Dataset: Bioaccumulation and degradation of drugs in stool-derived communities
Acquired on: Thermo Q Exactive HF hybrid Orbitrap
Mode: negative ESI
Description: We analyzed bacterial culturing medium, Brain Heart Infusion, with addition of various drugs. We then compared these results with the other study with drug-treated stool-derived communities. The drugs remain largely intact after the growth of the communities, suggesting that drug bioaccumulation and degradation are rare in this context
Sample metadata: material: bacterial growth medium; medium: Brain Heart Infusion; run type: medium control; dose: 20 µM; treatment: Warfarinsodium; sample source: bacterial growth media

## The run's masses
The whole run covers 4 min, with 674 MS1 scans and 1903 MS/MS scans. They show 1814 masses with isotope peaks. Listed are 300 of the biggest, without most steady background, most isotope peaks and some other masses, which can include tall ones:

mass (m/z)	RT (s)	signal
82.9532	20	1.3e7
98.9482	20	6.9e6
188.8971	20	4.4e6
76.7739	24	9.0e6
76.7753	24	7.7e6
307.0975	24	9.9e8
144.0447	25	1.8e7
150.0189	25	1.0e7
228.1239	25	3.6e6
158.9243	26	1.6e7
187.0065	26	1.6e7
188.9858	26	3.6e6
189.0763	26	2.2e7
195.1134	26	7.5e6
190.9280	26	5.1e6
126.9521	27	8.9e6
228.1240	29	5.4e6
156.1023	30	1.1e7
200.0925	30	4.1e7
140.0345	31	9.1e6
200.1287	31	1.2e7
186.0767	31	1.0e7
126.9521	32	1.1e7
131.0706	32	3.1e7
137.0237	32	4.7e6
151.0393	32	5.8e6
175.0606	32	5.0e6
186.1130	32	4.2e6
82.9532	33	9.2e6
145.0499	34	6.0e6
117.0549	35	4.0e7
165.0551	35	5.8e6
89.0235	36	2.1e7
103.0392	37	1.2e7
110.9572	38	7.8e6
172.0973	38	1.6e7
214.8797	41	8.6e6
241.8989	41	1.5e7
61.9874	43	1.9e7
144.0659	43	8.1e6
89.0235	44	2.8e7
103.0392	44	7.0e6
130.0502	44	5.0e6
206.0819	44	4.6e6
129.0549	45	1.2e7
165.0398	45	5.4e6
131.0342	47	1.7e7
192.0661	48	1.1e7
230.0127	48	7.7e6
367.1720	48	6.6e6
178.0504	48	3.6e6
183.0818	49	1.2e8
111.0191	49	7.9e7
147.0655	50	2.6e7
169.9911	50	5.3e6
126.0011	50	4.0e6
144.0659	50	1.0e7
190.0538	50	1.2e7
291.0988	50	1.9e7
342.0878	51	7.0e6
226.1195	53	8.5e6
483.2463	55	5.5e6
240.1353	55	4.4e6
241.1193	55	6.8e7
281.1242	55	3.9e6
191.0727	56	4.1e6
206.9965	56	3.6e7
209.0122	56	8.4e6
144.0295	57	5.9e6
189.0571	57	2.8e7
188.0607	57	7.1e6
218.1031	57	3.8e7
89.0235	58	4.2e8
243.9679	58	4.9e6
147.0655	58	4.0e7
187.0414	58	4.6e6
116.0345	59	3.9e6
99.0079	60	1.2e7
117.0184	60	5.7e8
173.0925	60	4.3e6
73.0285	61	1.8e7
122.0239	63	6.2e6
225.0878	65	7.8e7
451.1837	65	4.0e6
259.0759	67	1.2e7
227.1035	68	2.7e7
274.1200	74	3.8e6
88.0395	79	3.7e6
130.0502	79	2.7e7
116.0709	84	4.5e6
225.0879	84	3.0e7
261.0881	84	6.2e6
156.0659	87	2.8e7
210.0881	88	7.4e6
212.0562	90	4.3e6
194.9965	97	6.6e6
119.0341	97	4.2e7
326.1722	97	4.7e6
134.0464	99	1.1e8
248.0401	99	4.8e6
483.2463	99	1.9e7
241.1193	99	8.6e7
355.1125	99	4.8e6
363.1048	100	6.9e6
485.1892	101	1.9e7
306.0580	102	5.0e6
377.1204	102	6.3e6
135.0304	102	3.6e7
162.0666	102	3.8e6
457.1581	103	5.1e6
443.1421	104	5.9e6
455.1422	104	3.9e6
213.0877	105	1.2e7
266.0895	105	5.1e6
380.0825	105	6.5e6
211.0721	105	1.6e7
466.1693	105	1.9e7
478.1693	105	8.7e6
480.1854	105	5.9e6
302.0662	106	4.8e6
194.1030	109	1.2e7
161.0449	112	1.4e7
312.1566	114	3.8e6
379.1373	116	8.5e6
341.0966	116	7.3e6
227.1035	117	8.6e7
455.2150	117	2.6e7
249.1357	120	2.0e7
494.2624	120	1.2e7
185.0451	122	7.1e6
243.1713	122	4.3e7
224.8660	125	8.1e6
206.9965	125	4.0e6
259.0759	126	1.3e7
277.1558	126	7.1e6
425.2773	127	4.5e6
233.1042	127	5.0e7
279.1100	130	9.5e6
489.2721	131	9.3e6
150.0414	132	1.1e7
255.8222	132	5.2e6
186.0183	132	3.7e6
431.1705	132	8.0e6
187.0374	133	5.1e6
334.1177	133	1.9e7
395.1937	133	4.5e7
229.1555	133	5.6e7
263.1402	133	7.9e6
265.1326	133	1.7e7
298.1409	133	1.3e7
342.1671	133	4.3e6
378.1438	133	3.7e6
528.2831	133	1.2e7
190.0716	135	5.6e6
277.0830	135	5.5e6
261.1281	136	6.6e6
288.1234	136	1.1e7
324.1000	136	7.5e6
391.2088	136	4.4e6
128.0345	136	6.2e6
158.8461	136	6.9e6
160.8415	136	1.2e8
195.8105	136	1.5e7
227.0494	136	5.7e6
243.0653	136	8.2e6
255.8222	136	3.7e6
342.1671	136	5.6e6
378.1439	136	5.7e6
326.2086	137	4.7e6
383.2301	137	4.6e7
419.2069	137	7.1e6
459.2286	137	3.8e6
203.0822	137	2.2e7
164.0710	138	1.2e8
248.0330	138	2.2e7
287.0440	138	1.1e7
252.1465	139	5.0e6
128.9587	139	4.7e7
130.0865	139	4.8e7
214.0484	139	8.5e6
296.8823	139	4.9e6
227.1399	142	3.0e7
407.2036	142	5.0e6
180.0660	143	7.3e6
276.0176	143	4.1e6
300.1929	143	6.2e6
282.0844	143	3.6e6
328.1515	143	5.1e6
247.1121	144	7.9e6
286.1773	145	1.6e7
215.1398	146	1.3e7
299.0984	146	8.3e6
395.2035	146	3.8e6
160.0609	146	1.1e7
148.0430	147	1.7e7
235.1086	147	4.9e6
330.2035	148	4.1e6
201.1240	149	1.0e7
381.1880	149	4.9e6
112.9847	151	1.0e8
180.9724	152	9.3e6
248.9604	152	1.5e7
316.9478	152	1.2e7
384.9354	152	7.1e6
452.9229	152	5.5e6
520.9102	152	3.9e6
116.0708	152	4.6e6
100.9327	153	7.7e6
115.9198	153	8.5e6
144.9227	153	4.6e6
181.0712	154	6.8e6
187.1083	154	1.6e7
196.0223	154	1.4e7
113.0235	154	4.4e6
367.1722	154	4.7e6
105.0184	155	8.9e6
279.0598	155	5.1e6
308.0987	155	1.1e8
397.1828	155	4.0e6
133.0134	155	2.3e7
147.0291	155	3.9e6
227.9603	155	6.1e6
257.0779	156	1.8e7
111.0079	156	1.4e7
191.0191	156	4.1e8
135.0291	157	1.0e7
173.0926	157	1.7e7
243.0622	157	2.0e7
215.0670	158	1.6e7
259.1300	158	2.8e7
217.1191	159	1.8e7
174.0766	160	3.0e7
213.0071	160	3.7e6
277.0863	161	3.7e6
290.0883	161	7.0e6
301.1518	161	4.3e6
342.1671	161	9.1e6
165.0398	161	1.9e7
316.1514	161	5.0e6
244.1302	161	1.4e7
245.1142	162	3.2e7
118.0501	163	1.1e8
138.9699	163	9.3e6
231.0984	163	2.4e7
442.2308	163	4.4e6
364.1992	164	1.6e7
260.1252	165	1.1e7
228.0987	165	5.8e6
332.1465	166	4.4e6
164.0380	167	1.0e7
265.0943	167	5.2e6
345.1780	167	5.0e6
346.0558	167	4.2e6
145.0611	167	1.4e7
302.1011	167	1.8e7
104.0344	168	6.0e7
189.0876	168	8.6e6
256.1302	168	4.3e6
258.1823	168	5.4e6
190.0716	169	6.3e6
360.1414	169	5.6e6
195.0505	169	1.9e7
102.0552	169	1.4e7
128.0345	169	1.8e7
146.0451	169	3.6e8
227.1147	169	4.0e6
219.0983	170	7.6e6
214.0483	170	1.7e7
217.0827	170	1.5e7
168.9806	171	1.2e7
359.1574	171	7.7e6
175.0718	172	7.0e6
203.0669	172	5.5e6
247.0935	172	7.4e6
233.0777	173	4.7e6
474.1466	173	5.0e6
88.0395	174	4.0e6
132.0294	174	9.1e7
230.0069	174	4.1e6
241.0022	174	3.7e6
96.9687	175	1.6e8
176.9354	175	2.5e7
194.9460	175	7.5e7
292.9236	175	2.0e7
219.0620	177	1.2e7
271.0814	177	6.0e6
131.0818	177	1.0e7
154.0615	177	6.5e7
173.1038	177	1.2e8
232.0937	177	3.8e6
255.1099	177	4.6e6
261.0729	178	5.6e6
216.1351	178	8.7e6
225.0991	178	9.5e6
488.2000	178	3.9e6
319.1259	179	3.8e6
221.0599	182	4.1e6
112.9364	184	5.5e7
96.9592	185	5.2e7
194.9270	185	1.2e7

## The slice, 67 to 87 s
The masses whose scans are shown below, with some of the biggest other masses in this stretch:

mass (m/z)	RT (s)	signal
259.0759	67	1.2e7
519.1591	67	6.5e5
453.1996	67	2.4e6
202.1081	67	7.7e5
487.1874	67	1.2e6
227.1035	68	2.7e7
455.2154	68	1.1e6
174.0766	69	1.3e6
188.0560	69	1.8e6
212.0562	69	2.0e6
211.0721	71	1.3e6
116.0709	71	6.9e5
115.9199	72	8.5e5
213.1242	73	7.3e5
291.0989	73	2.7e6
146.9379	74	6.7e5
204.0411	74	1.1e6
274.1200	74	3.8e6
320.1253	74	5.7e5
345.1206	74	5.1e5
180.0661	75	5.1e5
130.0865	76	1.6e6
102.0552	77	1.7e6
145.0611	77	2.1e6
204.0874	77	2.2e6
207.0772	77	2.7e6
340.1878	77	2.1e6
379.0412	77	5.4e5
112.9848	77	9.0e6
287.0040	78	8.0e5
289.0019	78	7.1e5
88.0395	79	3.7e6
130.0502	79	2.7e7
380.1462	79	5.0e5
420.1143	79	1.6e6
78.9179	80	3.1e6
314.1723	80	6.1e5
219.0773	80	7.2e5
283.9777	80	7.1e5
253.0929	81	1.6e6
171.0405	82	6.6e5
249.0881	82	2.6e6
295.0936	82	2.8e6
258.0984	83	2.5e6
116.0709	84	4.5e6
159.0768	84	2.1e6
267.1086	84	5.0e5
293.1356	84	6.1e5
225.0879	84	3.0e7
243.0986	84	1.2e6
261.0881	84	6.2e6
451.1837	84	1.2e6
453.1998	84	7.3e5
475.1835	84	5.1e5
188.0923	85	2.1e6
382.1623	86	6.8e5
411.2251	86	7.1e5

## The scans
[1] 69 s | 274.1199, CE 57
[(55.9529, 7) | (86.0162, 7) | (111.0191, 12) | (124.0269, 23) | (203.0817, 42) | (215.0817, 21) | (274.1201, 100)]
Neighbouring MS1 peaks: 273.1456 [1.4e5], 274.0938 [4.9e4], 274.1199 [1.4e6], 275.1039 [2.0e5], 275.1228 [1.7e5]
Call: Tentatively Cyclo(S-Phe-S-Gln), NC(=O)CCC1NC(=O)C(Cc2ccccc2)NC1=O or a related isomer (C14H17N3O3, [M-H]-). Confidence 0.70.
Assigned peaks: 111.0191 = C4H3N2O2-; 203.0817 = C11H11N2O2-; 215.0817 = C12H11N2O2-; 274.1201 = C14H16N3O3- (precursor)

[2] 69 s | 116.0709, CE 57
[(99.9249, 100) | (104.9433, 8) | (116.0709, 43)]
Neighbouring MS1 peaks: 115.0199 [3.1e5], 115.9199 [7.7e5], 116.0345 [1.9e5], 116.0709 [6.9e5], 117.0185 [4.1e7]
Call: The ion is C5H10NO2-. A better scan would help confirm this. The spectrum may be mixed.

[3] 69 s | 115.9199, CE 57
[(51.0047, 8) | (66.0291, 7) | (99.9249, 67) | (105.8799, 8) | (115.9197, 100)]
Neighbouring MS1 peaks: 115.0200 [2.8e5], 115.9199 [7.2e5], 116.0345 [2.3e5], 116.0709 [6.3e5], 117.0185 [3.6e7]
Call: Likely inorganic or metal-containing ion. Confidence 0.65. The spectrum may be mixed.

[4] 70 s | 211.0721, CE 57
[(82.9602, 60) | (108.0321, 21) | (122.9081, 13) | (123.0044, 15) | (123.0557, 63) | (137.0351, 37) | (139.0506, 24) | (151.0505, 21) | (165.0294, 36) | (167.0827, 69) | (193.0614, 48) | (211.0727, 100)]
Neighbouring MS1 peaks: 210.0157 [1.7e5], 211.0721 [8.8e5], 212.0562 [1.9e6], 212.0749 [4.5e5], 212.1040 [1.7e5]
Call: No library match. No confident formula. Neutral losses: H2O to 193.0614, CO2 to 167.0827, C2H6O to 165.0294, C2H4O2 to 151.0505.

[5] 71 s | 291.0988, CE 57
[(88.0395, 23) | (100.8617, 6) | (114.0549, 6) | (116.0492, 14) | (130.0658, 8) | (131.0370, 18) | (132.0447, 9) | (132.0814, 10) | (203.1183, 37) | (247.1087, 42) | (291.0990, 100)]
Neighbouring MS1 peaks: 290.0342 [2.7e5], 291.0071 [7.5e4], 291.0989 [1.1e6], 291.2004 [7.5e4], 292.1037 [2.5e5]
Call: Best ion formula, uncertain: C14H15N2O5-. Confidence 0.56.
Assigned peaks: 88.0395 = C3H6NO2-; 114.0549 = C5H8NO2-; 116.0492 = C8H6N-; 130.0658 = C9H8N-; 132.0447 = C8H6NO-; 132.0814 = C9H10N-; 203.1183 = C12H15N2O-; 247.1087 = C13H15N2O3-; 291.0990 = C14H15N2O5- (precursor)

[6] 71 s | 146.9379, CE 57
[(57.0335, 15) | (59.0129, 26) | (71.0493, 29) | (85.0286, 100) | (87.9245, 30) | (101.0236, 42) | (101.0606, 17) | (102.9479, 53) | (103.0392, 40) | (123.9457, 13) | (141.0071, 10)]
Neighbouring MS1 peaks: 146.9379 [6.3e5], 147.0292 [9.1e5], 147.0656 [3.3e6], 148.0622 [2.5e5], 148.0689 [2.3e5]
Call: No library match. No confident formula. Neutral losses: CO2 to 102.9479. The spectrum may be mixed.

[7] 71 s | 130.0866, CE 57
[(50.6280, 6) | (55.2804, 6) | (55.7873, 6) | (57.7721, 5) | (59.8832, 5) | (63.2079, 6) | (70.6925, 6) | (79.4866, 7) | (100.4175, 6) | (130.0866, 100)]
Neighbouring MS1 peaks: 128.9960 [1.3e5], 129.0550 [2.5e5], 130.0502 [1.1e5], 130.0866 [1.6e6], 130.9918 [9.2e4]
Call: Best ion formula, uncertain: C6H12NO2-. A better scan would help confirm this.

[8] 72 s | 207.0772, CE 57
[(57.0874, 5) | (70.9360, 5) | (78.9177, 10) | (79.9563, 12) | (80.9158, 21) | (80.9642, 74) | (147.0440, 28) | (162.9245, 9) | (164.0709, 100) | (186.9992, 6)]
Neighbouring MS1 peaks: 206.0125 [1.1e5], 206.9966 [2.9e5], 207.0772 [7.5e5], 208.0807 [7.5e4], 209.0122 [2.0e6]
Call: [M-H]- of C10H12N2O3, probably N-carbamoylphenylalanine, NC(=O)NC(Cc1ccccc1)C(=O)O. Confidence 0.76. Likely class: Carboxylic acids and derivatives.
Chance of each structure for C10H12N2O3 [M-H]-: N-carbamoylphenylalanine, NC(=O)NC(Cc1ccccc1)C(=O)O 0.76; something else 0.24
Assigned peaks: 147.0440 = C9H7O2- (piece *C(Cc1ccccc1)C(=O)O); 164.0709 = C9H10NO2-

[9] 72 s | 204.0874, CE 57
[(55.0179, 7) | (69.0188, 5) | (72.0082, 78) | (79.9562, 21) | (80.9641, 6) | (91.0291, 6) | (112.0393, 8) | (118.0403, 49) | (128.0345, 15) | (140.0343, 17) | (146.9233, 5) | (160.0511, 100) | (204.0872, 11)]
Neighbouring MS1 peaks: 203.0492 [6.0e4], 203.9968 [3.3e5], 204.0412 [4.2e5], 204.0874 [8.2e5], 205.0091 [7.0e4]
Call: The ion is C8H14NO5-.

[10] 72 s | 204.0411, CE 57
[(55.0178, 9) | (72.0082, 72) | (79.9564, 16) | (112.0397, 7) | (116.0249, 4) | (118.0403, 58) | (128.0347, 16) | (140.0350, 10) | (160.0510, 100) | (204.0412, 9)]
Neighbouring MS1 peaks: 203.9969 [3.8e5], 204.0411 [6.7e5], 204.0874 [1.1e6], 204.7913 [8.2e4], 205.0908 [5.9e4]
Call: C9H6N3O3-; most likely C9H7N3O3 as [M-H]-. No structure assigned. Confidence 0.88. The spectrum may be mixed.
Assigned peaks: 55.0178 = C3H3O-; 72.0082 = C2H2NO2-; 118.0403 = C6H4N3-; 160.0510 = C8H6N3O-; 204.0412 = C9H6N3O3- (precursor)

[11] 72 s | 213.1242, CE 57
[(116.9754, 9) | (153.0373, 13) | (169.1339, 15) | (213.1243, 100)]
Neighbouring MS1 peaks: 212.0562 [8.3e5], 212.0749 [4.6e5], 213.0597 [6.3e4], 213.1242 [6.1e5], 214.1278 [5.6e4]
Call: C10H17N2O3-; most likely C10H18N2O3 as [M-H]-. No structure assigned.

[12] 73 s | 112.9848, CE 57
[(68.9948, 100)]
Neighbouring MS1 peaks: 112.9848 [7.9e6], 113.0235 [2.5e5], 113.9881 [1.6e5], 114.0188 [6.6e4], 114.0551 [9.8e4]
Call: [M-H]- of C2HF3O2, probably Trifluoroacetic acid, O=C(O)C(F)(F)F. Confidence 0.78. Likely class: Carboxylic acids and derivatives. A better scan would help confirm this.
Chance of each structure for C2HF3O2 [M-H]-: Trifluoroacetic acid, O=C(O)C(F)(F)F 0.78; something else 0.22
Assigned peaks: 68.9948 = CF3-

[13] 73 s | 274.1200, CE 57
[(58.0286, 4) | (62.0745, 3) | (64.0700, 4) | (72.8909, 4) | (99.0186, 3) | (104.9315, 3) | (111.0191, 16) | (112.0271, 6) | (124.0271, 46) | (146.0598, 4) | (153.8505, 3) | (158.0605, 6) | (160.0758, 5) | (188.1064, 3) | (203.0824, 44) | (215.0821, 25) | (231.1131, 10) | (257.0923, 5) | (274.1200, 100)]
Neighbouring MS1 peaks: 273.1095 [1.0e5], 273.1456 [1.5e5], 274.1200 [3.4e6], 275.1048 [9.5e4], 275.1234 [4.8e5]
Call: [M-H]- of C14H17N3O3; probably Cyclo(S-Phe-S-Gln), NC(=O)CCC1NC(=O)C(Cc2ccccc2)NC1=O or a near isomer. Confidence 0.71.
Assigned peaks: 58.0286 = C2H4NO-; 99.0186 = C3H3N2O2-; 111.0191 = C4H3N2O2-; 146.0598 = C9H8NO-; 158.0605 = C10H8NO-; 160.0758 = C10H10NO-; 188.1064 = C12H14NO-; 203.0824 = C11H11N2O2-; 215.0821 = C12H11N2O2-; 231.1131 = C13H15N2O2-; 257.0923 = C14H13N2O3-; 274.1200 = C14H16N3O3- (precursor)

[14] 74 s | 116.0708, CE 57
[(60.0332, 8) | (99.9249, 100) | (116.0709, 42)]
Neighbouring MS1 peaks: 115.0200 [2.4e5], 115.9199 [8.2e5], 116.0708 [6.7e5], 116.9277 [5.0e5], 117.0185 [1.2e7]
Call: The ion is C5H10NO2-. A better scan would help confirm this. The spectrum may be mixed.

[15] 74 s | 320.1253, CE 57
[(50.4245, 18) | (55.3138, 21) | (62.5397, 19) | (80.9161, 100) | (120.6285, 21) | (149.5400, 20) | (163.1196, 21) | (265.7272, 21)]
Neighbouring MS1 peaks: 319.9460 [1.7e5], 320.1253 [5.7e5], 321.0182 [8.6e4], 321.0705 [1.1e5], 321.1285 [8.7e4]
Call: Appears at about the same time as scan 13, and the two masses fit one molecule, C14H17N3O3, as [M-H]- there and [M+HCOO]- here. That would make the ion C15H18N3O5-.

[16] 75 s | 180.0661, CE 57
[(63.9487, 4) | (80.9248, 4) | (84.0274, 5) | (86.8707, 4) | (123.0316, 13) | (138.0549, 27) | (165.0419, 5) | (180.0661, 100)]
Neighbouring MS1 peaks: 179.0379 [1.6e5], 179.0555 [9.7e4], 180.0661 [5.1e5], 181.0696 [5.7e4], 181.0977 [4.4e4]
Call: C9H10NO3-; most likely C9H11NO3 as [M-H]-. No structure assigned. Confidence 0.81.
Chance of each structure for C9H11NO3 [M-H]-: N-(2-hydroxy-4-methoxyphenyl)acetamide, COc1ccc(NC(C)=O)c(O)c1 0.27; N-(2,6-dihydroxy-4-methylphenyl)acetamide, CC(=O)Nc1c(O)cc(C)cc1O 0.05; N-(2-hydroxy-6-methoxyphenyl)acetamide, COc1cccc(O)c1NC(C)=O 0.05; something else 0.63
Assigned peaks: 138.0549 = C7H8NO2-; 180.0661 = C9H10NO3- (precursor)

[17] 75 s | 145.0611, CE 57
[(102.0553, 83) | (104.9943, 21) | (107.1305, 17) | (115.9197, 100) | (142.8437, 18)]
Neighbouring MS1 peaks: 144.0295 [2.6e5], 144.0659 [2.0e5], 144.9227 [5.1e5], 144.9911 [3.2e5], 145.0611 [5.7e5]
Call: The ion is C5H9N2O3-. A better scan would help confirm this. Much of the strong signal is not assigned to this ion. The spectrum may be mixed.

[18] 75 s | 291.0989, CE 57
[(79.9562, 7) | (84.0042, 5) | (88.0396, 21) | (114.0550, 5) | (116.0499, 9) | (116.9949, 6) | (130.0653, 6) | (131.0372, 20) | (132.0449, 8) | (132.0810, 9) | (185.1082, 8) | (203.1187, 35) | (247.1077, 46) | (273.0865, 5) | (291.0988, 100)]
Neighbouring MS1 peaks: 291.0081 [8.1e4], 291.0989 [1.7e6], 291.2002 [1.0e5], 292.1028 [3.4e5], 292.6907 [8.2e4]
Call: Best ion formula, uncertain: C14H15N2O5-. Confidence 0.56.
Assigned peaks: 88.0396 = C3H6NO2-; 114.0550 = C5H8NO2-; 116.0499 = C8H6N-; 116.9949 = C2HN2O4-; 130.0653 = C9H8N-; 132.0449 = C8H6NO-; 132.0810 = C9H10N-; 185.1082 = C12H13N2-; 203.1187 = C12H15N2O-; 247.1077 = C13H15N2O3-; 273.0865 = C14H13N2O4-; 291.0988 = C14H15N2O5- (precursor)

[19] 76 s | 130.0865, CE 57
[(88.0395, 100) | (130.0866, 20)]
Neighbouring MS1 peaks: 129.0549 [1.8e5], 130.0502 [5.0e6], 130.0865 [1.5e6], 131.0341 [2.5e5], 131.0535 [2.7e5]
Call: C6H12NO2-; most likely C6H13NO2 as [M-H]-. No structure assigned. Confidence 0.81. Likely class: Carboxylic acids and derivatives. A better scan would help confirm this. The spectrum may be mixed.
Chance of each structure for C6H13NO2 [M-H]-: Leucine, CC(C)CC(N)C(=O)O 0.28; 2-(propan-2-ylamino)propanoic acid, CC(C)NC(C)C(=O)O 0.09; something else 0.63
Assigned peaks: 88.0395 = C3H6NO2-; 130.0866 = C6H12NO2- (precursor)

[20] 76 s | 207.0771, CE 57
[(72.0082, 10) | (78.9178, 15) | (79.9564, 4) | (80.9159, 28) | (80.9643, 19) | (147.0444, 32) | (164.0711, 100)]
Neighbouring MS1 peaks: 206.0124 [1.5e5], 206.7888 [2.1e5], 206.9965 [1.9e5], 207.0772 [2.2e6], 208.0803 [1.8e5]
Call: [M-H]- of C10H12N2O3, probably N-carbamoylphenylalanine, NC(=O)NC(Cc1ccccc1)C(=O)O. Confidence 0.77.
Chance of each structure for C10H12N2O3 [M-H]-: N-carbamoylphenylalanine, NC(=O)NC(Cc1ccccc1)C(=O)O 0.77; something else 0.23
Assigned peaks: 72.0082 = C2H2NO2-; 147.0444 = C9H7O2- (piece *C(Cc1ccccc1)C(=O)O); 164.0711 = C9H10NO2-

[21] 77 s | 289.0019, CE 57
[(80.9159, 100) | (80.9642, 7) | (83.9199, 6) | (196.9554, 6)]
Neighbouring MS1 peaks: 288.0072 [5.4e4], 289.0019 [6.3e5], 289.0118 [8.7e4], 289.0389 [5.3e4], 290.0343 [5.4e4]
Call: Likely inorganic or metal-containing ion. Confidence 0.65.

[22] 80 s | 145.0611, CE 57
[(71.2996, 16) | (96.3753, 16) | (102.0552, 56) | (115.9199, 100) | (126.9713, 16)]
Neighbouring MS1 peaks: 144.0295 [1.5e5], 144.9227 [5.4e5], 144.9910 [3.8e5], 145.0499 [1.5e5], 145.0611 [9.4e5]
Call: Best ion formula, uncertain: C5H9N2O3-. Much of the strong signal is not assigned to this ion. The spectrum may be mixed.

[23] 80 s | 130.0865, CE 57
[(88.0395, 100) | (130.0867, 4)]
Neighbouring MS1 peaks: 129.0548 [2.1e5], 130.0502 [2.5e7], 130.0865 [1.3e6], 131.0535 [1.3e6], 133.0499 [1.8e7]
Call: C6H12NO2-; most likely C6H13NO2 as [M-H]-. No structure assigned. A better scan would help confirm this. Confidence 0.82. The spectrum may be mixed.
Assigned peaks: 88.0395 = C3H6NO2-; 130.0867 = C6H12NO2- (precursor)

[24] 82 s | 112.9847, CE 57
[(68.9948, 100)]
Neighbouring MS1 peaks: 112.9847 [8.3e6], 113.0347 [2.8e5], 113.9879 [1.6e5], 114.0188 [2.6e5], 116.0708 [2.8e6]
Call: [M-H]- of C2HF3O2, probably Trifluoroacetic acid, O=C(O)C(F)(F)F. A better scan would help confirm this. Confidence 0.77.
Chance of each structure for C2HF3O2 [M-H]-: Trifluoroacetic acid, O=C(O)C(F)(F)F 0.77; something else 0.23
Assigned peaks: 68.9948 = CF3-

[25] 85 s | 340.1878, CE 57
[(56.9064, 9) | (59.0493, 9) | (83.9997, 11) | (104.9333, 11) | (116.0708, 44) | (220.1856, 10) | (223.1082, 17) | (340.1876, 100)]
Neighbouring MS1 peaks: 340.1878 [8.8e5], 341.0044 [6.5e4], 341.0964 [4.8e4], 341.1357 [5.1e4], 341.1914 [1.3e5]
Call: The ion is C16H26N3O5-. A better scan would help confirm this. Confidence 0.96.
Assigned peaks: 59.0493 = C3H7O-; 116.0708 = C5H10NO2-; 223.1082 = C11H15N2O3-; 340.1876 = C16H26N3O5- (precursor)

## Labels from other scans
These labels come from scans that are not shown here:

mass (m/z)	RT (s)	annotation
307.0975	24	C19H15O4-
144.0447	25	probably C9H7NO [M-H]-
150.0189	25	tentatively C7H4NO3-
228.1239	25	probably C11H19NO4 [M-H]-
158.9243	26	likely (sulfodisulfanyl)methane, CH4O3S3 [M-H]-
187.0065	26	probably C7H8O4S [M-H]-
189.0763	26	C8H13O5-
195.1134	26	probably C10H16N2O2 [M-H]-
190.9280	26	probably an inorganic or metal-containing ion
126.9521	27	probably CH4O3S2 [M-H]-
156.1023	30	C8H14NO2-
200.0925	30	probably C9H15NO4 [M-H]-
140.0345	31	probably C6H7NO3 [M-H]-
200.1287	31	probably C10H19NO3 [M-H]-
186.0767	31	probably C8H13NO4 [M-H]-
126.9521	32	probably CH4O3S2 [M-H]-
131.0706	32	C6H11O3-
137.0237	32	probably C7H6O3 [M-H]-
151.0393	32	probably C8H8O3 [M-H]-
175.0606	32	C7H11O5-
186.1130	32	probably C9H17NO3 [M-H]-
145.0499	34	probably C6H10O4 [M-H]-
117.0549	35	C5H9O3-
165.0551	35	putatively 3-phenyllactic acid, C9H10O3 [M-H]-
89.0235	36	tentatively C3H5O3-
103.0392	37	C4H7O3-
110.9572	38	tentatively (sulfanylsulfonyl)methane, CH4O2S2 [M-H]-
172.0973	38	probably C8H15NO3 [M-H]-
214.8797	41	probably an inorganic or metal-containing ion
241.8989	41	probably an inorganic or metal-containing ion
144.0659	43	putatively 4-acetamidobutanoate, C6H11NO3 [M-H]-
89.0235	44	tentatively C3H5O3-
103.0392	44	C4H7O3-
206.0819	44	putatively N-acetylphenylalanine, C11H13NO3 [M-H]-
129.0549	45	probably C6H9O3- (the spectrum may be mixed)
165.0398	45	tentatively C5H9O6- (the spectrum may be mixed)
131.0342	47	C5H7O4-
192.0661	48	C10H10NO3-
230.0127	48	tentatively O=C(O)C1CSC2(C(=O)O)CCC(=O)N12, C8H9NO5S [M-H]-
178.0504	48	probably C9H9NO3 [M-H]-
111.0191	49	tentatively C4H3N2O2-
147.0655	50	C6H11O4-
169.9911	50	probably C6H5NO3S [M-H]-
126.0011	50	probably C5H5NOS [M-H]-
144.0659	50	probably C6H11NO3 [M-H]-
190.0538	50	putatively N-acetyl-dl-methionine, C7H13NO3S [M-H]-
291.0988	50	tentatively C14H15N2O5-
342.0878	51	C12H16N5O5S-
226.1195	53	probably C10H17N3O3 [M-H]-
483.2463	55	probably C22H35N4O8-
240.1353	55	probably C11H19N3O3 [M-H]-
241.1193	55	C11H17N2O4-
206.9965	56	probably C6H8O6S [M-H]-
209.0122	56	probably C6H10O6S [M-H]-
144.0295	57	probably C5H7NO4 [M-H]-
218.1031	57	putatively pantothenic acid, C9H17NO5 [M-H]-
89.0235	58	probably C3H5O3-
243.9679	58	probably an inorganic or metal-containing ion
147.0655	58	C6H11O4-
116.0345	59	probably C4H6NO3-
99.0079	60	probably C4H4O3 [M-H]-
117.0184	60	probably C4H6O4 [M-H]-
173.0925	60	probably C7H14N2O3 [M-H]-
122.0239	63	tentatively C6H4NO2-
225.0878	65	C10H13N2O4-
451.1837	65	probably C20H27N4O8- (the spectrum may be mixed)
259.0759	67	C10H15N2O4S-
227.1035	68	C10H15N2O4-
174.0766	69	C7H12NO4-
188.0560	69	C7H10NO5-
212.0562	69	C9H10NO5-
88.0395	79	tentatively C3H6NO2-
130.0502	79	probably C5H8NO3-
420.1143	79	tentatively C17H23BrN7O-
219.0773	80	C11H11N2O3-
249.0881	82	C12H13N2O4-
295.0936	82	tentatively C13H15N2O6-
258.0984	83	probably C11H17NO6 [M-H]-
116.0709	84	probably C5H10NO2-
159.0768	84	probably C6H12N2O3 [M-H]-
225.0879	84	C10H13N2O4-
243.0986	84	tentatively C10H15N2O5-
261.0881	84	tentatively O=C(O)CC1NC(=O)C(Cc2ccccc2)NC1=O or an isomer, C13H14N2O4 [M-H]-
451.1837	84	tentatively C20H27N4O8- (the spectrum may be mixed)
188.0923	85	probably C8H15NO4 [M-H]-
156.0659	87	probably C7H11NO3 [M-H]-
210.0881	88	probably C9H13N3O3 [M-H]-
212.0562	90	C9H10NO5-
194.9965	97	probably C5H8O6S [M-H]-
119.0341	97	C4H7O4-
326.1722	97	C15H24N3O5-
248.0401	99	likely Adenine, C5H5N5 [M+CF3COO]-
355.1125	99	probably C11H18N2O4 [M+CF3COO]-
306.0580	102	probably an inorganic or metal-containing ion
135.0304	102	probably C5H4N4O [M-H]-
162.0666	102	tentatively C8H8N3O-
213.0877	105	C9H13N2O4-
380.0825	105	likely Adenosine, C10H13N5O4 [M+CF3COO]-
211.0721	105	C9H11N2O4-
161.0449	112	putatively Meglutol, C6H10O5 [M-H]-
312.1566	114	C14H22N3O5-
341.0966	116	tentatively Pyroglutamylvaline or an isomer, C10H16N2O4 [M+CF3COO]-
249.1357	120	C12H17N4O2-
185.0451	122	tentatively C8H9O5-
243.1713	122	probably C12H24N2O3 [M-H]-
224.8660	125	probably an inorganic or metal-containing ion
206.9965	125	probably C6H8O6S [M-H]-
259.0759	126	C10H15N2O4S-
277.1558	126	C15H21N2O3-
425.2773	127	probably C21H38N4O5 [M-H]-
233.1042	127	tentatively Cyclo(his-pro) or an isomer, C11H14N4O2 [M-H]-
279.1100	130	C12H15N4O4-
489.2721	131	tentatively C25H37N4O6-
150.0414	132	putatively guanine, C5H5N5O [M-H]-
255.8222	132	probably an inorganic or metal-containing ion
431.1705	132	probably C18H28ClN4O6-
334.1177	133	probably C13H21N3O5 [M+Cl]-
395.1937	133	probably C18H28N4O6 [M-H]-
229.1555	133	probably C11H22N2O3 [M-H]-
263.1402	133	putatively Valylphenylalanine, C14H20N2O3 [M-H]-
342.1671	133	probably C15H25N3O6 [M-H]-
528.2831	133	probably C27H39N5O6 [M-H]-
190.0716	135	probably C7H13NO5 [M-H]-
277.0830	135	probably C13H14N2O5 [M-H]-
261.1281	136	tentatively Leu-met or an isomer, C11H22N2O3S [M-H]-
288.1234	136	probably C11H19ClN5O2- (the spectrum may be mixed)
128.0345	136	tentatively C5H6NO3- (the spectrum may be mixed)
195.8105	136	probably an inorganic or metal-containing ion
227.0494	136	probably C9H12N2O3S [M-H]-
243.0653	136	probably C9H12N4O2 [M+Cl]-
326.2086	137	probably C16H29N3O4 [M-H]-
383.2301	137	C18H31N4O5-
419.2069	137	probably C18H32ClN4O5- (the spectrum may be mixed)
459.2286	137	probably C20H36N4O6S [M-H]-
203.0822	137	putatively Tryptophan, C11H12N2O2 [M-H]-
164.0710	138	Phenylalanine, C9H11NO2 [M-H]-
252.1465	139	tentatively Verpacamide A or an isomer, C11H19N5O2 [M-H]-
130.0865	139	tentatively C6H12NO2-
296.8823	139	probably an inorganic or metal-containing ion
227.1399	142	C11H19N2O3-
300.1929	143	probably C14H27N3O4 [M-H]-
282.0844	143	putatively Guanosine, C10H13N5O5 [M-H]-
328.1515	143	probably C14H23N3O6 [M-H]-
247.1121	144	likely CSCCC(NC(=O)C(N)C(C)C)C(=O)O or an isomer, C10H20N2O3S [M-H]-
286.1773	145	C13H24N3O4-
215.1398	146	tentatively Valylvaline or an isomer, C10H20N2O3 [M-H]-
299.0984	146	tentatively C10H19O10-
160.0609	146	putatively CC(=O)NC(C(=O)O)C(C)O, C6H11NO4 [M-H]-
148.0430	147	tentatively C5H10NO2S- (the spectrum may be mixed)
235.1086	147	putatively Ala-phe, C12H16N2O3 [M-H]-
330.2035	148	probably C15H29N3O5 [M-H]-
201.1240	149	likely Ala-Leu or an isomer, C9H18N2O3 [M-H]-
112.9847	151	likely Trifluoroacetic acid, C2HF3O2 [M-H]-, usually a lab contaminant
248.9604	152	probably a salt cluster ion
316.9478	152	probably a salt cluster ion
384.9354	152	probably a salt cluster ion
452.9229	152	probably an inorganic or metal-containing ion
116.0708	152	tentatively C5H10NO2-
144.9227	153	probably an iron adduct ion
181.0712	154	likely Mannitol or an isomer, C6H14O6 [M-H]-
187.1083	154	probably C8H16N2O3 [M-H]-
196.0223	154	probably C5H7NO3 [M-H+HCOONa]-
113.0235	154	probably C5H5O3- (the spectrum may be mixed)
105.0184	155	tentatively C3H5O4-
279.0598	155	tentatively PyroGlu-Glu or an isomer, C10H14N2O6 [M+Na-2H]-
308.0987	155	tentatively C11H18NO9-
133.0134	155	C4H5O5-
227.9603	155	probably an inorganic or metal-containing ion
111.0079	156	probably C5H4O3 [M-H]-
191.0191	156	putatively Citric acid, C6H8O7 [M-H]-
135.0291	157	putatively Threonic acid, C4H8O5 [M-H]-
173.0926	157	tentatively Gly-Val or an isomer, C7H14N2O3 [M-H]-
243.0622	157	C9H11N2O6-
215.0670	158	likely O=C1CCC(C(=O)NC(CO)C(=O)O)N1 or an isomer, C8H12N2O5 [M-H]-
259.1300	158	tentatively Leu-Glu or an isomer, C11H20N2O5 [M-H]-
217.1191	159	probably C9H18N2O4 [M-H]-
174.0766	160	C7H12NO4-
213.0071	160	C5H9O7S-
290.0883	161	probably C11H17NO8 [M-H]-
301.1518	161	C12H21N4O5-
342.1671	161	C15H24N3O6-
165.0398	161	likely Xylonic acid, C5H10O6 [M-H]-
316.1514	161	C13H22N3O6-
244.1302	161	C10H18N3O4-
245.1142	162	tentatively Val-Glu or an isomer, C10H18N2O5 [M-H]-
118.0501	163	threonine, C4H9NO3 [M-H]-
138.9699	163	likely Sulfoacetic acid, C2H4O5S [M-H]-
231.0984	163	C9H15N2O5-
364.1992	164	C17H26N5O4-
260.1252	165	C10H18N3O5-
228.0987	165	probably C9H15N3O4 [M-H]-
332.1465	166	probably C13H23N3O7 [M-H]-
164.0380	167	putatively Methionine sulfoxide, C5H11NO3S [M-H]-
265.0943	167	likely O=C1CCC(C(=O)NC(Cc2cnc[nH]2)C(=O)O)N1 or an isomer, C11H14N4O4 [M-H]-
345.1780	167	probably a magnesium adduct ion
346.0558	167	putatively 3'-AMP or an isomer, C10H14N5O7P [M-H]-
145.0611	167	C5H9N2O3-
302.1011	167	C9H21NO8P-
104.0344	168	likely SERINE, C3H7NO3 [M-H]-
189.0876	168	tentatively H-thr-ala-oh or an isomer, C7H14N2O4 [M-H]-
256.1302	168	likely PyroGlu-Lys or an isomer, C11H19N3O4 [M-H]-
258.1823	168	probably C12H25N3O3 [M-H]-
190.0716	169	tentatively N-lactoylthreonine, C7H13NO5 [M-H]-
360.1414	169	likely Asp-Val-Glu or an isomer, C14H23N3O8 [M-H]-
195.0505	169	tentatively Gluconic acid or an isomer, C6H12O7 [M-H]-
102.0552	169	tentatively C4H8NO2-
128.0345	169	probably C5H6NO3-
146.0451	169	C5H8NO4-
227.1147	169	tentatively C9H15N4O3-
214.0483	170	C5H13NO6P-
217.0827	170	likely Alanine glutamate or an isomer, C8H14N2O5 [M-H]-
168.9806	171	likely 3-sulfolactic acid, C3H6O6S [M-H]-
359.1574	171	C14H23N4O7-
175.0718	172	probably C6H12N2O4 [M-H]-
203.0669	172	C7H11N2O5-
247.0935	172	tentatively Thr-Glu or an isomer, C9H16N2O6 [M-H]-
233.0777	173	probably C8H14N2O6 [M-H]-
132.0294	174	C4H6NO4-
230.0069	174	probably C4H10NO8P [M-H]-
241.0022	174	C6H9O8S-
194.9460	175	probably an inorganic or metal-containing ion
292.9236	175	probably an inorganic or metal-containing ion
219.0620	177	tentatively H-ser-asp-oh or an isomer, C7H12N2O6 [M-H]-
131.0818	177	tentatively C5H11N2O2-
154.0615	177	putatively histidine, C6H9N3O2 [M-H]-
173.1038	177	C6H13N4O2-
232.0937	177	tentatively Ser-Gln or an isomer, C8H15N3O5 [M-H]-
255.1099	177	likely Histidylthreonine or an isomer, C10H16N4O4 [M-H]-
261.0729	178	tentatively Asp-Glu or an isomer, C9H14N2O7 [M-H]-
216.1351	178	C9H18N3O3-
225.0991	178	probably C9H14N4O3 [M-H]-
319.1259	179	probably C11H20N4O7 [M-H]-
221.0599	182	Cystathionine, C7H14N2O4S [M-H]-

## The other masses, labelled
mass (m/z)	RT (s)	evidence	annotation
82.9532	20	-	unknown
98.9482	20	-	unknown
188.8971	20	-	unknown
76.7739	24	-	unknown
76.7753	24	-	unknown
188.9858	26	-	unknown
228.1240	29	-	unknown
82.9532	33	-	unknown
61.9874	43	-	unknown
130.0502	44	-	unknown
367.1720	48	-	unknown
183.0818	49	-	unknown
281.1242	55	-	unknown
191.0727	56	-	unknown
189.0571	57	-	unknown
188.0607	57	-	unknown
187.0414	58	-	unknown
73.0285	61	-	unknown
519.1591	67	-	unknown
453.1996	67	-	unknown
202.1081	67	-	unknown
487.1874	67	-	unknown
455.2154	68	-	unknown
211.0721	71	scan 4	unknown
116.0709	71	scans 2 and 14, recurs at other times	probably C5H10NO2- (the spectrum may be mixed) (perhaps background, or a peak's tail)
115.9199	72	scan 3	probably an inorganic or metal-containing ion
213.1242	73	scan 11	probably C10H18N2O3 [M-H]-
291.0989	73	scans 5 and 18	tentatively C14H15N2O5-
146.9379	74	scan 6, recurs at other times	unknown (perhaps background, or a peak's tail)
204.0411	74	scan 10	probably C9H7N3O3 [M-H]- (the spectrum may be mixed)
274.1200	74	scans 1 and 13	likely Cyclo(S-Phe-S-Gln) or an isomer, C14H17N3O3 [M-H]-
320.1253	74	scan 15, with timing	probably [M+HCOO]- of the molecule that gives 274.1200 (likely Cyclo(S-Phe-S-Gln) or an isomer)
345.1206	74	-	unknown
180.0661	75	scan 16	probably C9H11NO3 [M-H]-
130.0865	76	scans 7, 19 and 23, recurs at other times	probably C6H13NO2 [M-H]- (the spectrum may be mixed) (perhaps background, or a peak's tail)
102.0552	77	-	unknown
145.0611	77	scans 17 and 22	probably C5H9N2O3- (the spectrum may be mixed)
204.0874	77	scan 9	probably C8H14NO5-
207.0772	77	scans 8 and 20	likely N-carbamoylphenylalanine, C10H12N2O3 [M-H]-
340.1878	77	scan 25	probably C16H26N3O5-
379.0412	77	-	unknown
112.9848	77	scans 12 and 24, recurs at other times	likely Trifluoroacetic acid, C2HF3O2 [M-H]-, usually a lab contaminant (perhaps background, or a peak's tail)
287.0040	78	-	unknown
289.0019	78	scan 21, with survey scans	probably an isotope peak of 287.0040
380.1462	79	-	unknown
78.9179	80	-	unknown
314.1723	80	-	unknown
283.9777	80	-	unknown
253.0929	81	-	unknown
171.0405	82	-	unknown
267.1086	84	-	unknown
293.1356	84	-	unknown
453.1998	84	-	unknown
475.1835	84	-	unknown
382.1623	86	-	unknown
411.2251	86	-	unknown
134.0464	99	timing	probably [M-H]- of the molecule that gives 248.0401 (likely Adenine)
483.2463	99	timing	probably [2M-H]- of the molecule that gives 355.1125 (C11H18N2O4)
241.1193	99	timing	probably [M-H]- of the molecule that gives 355.1125 (C11H18N2O4)
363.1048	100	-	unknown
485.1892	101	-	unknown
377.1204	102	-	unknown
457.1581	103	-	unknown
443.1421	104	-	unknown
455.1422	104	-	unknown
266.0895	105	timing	probably [M-H]- of the molecule that gives 380.0825 (likely Adenosine)
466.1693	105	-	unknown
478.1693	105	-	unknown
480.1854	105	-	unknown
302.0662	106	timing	probably [M+Cl]- of the molecule that gives 380.0825 (likely Adenosine)
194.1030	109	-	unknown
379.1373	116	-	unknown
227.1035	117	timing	probably [M-H]- of the molecule that gives 341.0966 (tentatively Pyroglutamylvaline or an isomer)
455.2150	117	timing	probably [2M-H]- of the molecule that gives 341.0966 (tentatively Pyroglutamylvaline or an isomer)
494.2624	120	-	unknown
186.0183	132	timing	probably [M+Cl]- of the molecule that gives 150.0414 (putatively guanine)
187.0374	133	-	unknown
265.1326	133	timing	probably [M+Cl]- of the molecule that gives 229.1555 (C11H22N2O3)
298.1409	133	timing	probably [M-H]- of the molecule that gives 334.1177 (C13H21N3O5)
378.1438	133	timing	probably [M+Cl]- of the molecule that gives 342.1671 (C15H25N3O6)
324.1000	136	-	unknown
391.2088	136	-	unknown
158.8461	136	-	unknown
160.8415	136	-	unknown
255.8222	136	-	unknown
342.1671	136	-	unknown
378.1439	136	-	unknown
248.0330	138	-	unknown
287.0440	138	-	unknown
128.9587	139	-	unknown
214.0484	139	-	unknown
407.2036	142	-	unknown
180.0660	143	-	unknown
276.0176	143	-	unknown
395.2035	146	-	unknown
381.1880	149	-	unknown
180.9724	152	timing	probably [M-H+HCOONa]- of the molecule that gives 112.9847 (likely Trifluoroacetic acid), usually a lab contaminant
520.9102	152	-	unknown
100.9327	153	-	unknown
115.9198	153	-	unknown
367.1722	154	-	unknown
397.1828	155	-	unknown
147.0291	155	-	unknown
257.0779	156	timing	probably [M-H]- of the molecule that gives 279.0598 (tentatively PyroGlu-Glu or an isomer)
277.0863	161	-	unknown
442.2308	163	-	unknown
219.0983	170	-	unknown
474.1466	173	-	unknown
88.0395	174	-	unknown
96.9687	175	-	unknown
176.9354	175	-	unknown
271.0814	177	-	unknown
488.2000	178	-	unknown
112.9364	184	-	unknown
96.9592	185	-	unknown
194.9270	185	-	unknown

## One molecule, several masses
- At 74 s, 2 masses probably come from one molecule, likely Cyclo(S-Phe-S-Gln) or an isomer (C14H17N3O3): 274.1200 [M-H]- and 320.1253 [M+HCOO]-.
- At 99 s, 2 masses probably come from one molecule, likely Adenine (C5H5N5): 248.0401 [M+CF3COO]- and 134.0464 [M-H]-.
- At 99 s, 3 masses probably come from one molecule, C11H18N2O4: 355.1125 [M+CF3COO]-, 241.1193 [M-H]- and 483.2463 [2M-H]-.
- At 105 s, 3 masses probably come from one molecule, likely Adenosine (C10H13N5O4): 380.0825 [M+CF3COO]-, 266.0895 [M-H]- and 302.0662 [M+Cl]-.
- At 116 s, 3 masses probably come from one molecule, tentatively Pyroglutamylvaline or an isomer (C10H16N2O4): 341.0966 [M+CF3COO]-, 227.1035 [M-H]- and 455.2150 [2M-H]-.
- At 132 s, 2 masses probably come from one molecule, putatively guanine (C5H5N5O): 150.0414 [M-H]- and 186.0183 [M+Cl]-.
- At 133 s, 2 masses probably come from one molecule, C13H21N3O5: 334.1177 [M+Cl]- and 298.1409 [M-H]-.
- At 133 s, 2 masses probably come from one molecule, C11H22N2O3: 229.1555 [M-H]- and 265.1326 [M+Cl]-.
- At 133 s, 2 masses probably come from one molecule, C15H25N3O6: 342.1671 [M-H]- and 378.1438 [M+Cl]-.
- At 151 s, 2 masses probably come from one molecule, likely Trifluoroacetic acid (C2HF3O2), usually a lab contaminant: 112.9847 [M-H]- and 180.9724 [M-H+HCOONa]-.
- At 155 s, 2 masses probably come from one molecule, tentatively PyroGlu-Glu or an isomer (C10H14N2O6): 279.0598 [M+Na-2H]- and 257.0779 [M-H]-.